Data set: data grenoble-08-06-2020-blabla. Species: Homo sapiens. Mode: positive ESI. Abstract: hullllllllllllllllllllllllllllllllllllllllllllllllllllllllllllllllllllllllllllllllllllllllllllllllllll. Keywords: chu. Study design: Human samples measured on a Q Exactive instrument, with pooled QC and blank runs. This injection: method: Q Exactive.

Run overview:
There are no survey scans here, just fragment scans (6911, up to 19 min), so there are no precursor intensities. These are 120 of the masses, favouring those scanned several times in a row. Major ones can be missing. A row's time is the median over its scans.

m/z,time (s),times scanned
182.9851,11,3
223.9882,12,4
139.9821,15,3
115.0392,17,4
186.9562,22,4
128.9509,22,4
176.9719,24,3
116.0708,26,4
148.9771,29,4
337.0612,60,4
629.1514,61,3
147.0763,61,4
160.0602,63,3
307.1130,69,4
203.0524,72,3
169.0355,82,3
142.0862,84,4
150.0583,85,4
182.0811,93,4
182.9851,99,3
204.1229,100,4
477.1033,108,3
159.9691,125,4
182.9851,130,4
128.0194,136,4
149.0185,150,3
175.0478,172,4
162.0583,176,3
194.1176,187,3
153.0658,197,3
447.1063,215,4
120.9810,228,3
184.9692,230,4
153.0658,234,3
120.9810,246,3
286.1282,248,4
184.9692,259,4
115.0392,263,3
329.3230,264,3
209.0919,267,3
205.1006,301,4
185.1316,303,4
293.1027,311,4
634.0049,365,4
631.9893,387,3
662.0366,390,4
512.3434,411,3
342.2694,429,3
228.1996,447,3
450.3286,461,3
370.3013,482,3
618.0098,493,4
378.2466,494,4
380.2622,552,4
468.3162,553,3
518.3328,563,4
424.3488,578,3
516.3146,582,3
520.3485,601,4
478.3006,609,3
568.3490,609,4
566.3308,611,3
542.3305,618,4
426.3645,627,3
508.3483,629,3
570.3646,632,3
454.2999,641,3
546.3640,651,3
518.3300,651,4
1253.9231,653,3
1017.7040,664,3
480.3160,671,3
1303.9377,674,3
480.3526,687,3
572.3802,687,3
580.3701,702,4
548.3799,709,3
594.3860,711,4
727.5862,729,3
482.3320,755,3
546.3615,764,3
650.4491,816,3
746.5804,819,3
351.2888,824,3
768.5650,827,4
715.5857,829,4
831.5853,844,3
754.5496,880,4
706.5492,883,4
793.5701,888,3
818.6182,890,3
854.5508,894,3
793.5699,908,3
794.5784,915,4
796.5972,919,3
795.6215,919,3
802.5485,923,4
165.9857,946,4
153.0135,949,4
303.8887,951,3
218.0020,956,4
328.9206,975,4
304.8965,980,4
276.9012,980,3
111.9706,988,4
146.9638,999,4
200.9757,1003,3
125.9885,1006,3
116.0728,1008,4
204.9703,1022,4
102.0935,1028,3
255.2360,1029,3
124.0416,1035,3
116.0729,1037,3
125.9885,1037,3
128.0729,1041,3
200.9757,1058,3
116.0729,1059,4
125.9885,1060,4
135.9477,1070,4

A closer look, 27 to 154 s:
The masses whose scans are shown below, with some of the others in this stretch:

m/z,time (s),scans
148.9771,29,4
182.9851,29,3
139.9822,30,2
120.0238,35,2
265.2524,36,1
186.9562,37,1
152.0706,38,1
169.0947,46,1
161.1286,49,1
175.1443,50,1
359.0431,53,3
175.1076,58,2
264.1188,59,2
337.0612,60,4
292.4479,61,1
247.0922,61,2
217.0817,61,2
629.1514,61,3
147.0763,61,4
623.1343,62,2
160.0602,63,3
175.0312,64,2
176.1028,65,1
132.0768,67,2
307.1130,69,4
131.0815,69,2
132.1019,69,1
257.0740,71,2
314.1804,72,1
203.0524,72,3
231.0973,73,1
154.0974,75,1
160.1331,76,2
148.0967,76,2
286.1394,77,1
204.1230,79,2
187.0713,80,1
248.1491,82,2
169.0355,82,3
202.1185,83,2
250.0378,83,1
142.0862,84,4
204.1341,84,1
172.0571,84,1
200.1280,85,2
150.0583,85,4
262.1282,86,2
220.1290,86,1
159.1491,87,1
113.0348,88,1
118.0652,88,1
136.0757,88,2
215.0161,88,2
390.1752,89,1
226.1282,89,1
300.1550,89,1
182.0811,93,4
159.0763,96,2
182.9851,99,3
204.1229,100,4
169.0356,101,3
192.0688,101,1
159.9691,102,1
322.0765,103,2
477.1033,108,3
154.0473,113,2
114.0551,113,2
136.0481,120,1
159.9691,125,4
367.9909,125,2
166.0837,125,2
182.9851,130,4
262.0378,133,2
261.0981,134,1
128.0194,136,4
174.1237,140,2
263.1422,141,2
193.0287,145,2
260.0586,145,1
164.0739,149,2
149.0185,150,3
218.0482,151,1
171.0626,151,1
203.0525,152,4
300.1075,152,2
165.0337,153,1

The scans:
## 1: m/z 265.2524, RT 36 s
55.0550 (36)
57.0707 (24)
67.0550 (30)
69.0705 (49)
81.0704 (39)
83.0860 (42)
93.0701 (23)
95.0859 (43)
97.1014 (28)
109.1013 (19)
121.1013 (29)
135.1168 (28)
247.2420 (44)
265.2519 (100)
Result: The ion is C18H33O+. Estimated probability 1.00. Likely class: Fatty Acyls.

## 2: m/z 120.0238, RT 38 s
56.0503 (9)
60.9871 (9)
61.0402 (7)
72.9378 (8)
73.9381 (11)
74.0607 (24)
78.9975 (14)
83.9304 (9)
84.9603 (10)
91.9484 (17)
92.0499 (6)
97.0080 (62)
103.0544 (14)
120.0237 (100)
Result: No annotation.

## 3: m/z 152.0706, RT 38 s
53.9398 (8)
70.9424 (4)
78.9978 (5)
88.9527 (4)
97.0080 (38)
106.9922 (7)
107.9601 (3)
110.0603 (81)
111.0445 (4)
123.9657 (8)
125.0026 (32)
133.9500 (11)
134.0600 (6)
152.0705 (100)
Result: Neutral losses: C2H2O to 110.0603. [M+H]+ of C8H9NO2; a weak lead is Acetaminophen, CC(=O)Nc1ccc(O)cc1 or something close to it. Estimated probability 0.68.
Candidates for C8H9NO2 [M+H]+, with the chance of each: Acetaminophen, CC(=O)Nc1ccc(O)cc1 0.44; something else 0.56

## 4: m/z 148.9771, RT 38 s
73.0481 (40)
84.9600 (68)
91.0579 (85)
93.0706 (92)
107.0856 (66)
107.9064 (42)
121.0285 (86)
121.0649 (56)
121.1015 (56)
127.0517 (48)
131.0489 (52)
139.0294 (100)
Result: Likely iron adduct ion: FeC2H7NO3+. This scan alone may not settle the call. Estimated probability 0.62.

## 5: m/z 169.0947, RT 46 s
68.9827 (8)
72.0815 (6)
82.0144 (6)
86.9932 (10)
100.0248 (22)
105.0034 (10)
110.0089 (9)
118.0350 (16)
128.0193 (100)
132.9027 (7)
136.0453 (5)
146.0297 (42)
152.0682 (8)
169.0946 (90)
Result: Likely magnesium adduct ion: MgC7H15NO2+. Estimated probability 0.58.

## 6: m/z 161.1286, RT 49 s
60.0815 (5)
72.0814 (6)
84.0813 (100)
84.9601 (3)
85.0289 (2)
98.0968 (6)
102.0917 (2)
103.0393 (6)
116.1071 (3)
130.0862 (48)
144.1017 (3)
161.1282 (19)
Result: N-Methyllysine, C7H16N2O2, [M+H]+, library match (level 2). SMILES CNCCCCC(N)C(=O)O. Compound class: Carboxylic acids and derivatives.

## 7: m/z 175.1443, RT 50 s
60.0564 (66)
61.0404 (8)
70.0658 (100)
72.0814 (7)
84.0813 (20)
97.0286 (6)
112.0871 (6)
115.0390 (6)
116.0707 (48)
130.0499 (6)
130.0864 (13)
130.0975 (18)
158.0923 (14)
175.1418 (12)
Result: The ion is C8H19N2O2+. Estimated probability 1.00. Likely class: Carboxylic acids and derivatives.

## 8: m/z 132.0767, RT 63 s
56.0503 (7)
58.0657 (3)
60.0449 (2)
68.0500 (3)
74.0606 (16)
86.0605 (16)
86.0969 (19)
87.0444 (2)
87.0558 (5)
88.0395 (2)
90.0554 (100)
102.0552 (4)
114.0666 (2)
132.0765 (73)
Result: Tentative: Creatine (C4H9N3O2, [M+H]+), CN(CC(=O)O)C(=N)N, or a close isomer. Compound class: Carboxylic acids and derivatives.

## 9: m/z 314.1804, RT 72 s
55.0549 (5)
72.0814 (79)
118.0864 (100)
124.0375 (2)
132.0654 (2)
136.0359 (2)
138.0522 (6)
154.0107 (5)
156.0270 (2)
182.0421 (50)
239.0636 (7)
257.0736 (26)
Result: Small ions: 118.0864 C5H12NO2+, 72.0814 C4H10N+.

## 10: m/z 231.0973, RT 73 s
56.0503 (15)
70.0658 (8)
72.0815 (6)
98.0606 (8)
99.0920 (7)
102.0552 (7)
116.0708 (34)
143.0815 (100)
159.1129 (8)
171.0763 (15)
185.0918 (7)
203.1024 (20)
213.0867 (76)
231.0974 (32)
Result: C9H15N2O5+; most likely C9H14N2O5 as [M+H]+. No structure assigned. Estimated probability 0.96. Likely class: Carboxylic acids and derivatives.

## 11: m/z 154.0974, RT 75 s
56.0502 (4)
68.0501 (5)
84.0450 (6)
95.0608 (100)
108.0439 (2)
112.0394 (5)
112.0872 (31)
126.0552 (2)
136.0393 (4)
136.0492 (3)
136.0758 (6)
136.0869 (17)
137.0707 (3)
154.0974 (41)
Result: Neutral losses: H2O to 136.0869, C2H2O to 112.0872. [M+H]+ of C7H11N3O; a weak lead is N-Acetylhistamine, CC(=O)NCCc1c[nH]cn1 or something close to it. Estimated probability 0.57.
Candidates for C7H11N3O [M+H]+, with the chance of each: N-Acetylhistamine, CC(=O)NCCc1c[nH]cn1 0.49; something else 0.51

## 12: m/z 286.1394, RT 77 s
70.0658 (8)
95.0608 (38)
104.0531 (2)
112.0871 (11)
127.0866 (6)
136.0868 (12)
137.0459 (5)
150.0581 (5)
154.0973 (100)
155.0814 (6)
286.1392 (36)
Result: C12H20N3O5+; most likely C12H19N3O5 as [M+H]+. No structure assigned. Estimated probability 0.96. Likely class: Organooxygen compounds.
Candidates for C12H19N3O5 [M+H]+, with the chance of each: CC(=O)NCCc1cn(C2OC(CO)C(O)C2O)cn1 (in silico) 0.20; something else 0.80

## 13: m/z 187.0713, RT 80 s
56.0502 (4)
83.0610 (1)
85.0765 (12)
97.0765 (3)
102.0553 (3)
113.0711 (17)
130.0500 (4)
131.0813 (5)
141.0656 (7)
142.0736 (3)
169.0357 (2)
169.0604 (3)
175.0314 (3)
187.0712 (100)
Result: C7H11N2O4+; most likely C7H10N2O4 as [M+H]+. No structure assigned. Estimated probability 0.90. Likely class: Carboxylic acids and derivatives.
Candidates for C7H10N2O4 [M+H]+, with the chance of each: 2-(4-methyl-2,3-dioxopiperazin-1-yl)acetic acid, CN1CCN(CC(=O)O)C(=O)C1=O 0.21; 2-(4-methyl-2,5-dioxopiperazin-1-yl)acetic acid, CN1CC(=O)N(CC(=O)O)CC1=O 0.04; something else 0.75

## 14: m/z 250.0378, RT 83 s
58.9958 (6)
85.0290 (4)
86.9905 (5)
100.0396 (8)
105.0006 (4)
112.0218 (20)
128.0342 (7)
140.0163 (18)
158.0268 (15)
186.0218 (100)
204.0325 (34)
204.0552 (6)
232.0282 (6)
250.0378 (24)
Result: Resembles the [M+H]+ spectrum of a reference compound (O=C(O)CCC(NC(CS)C(=O)O)C(=O)O, m/z 252.0536); the precursor differs by -H2. Formula C8H11NO6S, [M+H]+. Most simply two fewer hydrogens (one more ring or double bond), position undetermined. Treat the relationship as a lead only.

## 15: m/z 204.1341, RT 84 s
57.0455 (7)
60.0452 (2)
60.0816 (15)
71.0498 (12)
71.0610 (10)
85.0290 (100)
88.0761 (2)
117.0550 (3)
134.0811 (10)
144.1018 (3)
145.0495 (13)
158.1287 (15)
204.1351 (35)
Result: Tentative composition C8H18N3O3+. Estimated probability 0.58.

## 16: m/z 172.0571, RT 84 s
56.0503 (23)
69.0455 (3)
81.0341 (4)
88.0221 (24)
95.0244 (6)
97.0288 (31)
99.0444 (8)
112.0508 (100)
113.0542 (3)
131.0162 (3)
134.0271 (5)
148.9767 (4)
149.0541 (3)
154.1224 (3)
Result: Small ions: 99.0444 C5H7O2+, 97.0288 C5H5O2+.

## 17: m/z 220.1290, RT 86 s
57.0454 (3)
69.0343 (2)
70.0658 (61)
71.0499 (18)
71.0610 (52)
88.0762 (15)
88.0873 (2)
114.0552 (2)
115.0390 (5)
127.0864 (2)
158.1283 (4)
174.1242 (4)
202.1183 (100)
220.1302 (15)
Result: C8H18N3O4+; most likely C8H17N3O4 as [M+H]+. No structure assigned. Estimated probability 0.91. Likely class: Carboxylic acids and derivatives.

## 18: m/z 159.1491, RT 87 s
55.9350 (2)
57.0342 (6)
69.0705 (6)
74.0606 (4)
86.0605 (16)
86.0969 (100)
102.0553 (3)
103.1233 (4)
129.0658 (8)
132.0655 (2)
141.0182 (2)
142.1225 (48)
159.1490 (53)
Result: Neutral formula C8H18N2O ([M+H]+); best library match C3:0 Cadaverine, SMILES CCC(=O)NCCCCCN.

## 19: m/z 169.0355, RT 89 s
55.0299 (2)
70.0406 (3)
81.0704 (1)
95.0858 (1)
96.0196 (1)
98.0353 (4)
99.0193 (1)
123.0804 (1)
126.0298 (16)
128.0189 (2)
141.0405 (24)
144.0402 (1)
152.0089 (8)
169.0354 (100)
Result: Level 2: Uric acid | C5H4N4O3 | [M+H]+ | O=c1[nH]c(=O)c2[nH]c(=O)[nH]c2[nH]1. Compound class: Organoheterocyclic compounds > Imidazopyrimidines.

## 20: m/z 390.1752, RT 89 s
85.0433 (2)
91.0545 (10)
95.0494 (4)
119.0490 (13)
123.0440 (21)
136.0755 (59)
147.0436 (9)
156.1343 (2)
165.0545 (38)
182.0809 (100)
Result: Tentative composition C17H28NO9+. Estimated probability 0.56.

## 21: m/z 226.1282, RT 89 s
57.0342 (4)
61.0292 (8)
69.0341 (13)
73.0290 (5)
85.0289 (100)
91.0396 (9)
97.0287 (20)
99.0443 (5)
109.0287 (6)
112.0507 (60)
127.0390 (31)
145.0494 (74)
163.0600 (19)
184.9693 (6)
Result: [M+NH4]+ of C8H16O6; a weak lead is Eleutheroside C, CCOC1OC(CO)C(O)C(O)C1O or something close to it. Estimated probability 0.61. Likely class: Organooxygen compounds.

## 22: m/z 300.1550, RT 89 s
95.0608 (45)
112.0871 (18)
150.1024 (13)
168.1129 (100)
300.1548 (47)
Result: C13H22N3O5+; most likely C13H21N3O5 as [M+H]+. No structure assigned. Estimated probability 0.92.
Candidates for C13H21N3O5 [M+H]+, with the chance of each: CCC(=O)NCCc1cn(C2OC(CO)C(O)C2O)cn1 0.35; something else 0.65

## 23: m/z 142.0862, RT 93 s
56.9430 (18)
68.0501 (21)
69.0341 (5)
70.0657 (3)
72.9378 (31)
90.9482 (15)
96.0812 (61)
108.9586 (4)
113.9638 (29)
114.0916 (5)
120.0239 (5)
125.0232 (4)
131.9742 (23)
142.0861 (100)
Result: Neutral losses: CH2O2 to 96.0812. Tentative composition C7H12NO2+. Possibly formed in the source.

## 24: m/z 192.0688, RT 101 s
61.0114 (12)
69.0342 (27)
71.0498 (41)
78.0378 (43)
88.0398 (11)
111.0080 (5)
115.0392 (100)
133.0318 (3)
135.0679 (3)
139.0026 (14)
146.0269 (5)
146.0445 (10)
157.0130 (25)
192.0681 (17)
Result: C7H14NO3S+; most likely C7H13NO3S as [M+H]+. No structure assigned. Estimated probability 0.73.

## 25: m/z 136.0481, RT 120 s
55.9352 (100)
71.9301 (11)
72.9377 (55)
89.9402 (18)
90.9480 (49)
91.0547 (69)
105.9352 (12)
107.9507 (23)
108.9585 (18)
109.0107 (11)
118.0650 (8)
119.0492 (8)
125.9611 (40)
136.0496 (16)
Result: Reads as inorganic or metal-containing ion. Estimated probability 0.80.

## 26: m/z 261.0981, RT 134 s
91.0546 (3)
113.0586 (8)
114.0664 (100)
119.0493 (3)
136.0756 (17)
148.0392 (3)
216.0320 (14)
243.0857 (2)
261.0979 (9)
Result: C12H13N4O3+; most likely C12H12N4O3 as [M+H]+. No structure assigned. Estimated probability 0.78.
Candidates for C12H12N4O3 [M+H]+, with the chance of each: CN1C(N)=NC(=O)C1C1(O)C(=O)Nc2ccccc21 0.36; something else 0.64

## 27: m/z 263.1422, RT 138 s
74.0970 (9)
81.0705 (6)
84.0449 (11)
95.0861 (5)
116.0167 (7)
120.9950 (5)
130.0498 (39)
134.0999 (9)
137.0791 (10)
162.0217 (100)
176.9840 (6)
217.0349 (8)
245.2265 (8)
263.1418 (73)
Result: Tentatively 2-acetamido-3-[2-(diethylamino)ethylsulfanyl]propanoic acid, CCN(CC)CCSCC(NC(C)=O)C(=O)O (C11H22N2O3S, [M+H]+). Estimated probability 0.55. Likely class: Carboxylic acids and derivatives.
Candidates for C11H22N2O3S [M+H]+, with the chance of each: 2-acetamido-3-[2-(diethylamino)ethylsulfanyl]propanoic acid, CCN(CC)CCSCC(NC(C)=O)C(=O)O 0.55; something else 0.45

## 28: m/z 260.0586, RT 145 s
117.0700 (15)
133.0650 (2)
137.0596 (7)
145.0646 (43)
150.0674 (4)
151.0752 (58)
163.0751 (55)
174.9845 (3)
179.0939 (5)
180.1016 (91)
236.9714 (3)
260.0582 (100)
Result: Neutral losses: SO3 to 180.1016. Tentative composition C10H14NO5S+. Estimated probability 0.79.

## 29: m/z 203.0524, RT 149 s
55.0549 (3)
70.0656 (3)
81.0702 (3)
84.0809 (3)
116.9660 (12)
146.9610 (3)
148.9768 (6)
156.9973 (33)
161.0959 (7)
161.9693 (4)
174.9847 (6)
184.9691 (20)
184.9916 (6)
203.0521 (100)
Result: Tentative composition C6H12NaO6+. Another ion of the same compound would help confirm this.

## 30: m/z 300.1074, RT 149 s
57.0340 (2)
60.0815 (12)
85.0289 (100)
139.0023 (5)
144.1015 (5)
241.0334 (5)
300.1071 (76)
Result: C13H18NO7+; most likely C13H17NO7 as [M+H]+. No structure assigned. Estimated probability 0.95. Likely class: Furans.
Candidates for C13H17NO7 [M+H]+, with the chance of each: C[N+](C)(C)CC(CC(=O)[O-])OC(=O)c1ccc(C(=O)O)o1 (in silico) 0.20; something else 0.80

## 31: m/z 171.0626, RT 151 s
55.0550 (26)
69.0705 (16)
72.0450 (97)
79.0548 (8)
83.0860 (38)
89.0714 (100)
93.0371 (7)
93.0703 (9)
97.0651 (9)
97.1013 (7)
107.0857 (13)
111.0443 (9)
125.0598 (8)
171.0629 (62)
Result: C6H12NaO4+; most likely C6H12O4 as [M+Na]+. No structure assigned.

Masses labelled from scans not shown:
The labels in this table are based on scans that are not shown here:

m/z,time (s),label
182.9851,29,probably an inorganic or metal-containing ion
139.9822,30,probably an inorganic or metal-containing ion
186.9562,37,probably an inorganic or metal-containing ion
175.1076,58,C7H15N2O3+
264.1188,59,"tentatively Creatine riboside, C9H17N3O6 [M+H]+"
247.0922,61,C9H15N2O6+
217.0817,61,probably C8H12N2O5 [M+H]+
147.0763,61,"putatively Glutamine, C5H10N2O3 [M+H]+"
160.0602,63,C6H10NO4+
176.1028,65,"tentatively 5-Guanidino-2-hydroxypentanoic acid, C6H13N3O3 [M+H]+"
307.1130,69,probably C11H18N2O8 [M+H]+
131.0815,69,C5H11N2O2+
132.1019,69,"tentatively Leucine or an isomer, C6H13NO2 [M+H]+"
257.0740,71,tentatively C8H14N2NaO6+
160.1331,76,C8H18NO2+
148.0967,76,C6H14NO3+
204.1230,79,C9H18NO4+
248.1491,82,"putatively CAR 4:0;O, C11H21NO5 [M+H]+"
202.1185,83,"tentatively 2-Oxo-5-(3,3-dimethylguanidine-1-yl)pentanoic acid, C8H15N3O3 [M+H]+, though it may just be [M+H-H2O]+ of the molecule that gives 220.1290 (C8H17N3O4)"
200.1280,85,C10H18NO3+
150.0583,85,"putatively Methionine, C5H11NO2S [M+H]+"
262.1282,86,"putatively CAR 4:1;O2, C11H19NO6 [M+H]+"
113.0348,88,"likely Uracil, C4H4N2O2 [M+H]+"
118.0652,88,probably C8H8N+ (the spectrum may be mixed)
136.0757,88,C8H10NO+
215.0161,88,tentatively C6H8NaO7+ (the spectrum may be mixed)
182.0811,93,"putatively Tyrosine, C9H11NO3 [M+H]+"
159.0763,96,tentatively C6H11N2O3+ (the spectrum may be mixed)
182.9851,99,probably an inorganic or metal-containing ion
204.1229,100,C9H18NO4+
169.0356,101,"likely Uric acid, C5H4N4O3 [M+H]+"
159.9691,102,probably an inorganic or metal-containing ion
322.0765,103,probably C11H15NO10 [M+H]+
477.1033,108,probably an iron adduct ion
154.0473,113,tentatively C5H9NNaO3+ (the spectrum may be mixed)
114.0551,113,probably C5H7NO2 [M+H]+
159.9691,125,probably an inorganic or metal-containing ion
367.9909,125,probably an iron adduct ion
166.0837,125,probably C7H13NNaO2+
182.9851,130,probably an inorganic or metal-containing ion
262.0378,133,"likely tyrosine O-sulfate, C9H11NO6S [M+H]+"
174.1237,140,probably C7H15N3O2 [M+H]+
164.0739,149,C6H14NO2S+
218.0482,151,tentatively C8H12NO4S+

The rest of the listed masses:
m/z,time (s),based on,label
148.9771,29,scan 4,probably an iron adduct ion
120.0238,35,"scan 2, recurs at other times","not assigned (perhaps background, or a peak's tail)"
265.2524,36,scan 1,C18H33O+
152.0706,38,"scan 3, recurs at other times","tentatively Acetaminophen or an isomer, C8H9NO2 [M+H]+ (perhaps background, or a peak's tail)"
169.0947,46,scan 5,probably a magnesium adduct ion
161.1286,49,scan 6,"putatively N-Methyllysine, C7H16N2O2 [M+H]+"
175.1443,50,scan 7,C8H19N2O2+
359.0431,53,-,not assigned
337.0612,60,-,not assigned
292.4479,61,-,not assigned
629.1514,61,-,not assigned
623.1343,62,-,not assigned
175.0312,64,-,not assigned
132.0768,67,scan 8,"tentatively Creatine or an isomer, C4H9N3O2 [M+H]+"
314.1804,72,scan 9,not assigned
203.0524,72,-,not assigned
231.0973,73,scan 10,probably C9H14N2O5 [M+H]+
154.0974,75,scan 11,"tentatively N-Acetylhistamine or an isomer, C7H11N3O [M+H]+"
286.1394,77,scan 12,probably C12H19N3O5 [M+H]+
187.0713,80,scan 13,probably C7H10N2O4 [M+H]+
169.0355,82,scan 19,"putatively Uric acid, C5H4N4O3 [M+H]+"
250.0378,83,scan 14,probably C8H11NO6S [M+H]+
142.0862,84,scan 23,tentatively C7H12NO2+
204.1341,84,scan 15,tentatively C8H18N3O3+
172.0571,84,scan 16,not assigned
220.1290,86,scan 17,probably C8H17N3O4 [M+H]+
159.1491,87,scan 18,"putatively C3:0 Cadaverine, C8H18N2O [M+H]+"
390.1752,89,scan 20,tentatively C17H28NO9+
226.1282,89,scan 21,"tentatively Eleutheroside C or an isomer, C8H16O6 [M+NH4]+"
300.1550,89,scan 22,probably C13H21N3O5 [M+H]+
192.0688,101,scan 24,probably C7H13NO3S [M+H]+
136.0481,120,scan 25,probably an inorganic or metal-containing ion
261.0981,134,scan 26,probably C12H12N4O3 [M+H]+
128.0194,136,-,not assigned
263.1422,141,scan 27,"tentatively 2-acetamido-3-[2-(diethylamino)ethylsulfanyl]propanoic acid, C11H22N2O3S [M+H]+"
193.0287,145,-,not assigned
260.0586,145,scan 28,tentatively C10H14NO5S+
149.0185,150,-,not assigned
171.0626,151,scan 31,probably C6H12O4 [M+Na]+
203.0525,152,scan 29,tentatively C6H12NaO6+
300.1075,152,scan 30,probably C13H17NO7 [M+H]+
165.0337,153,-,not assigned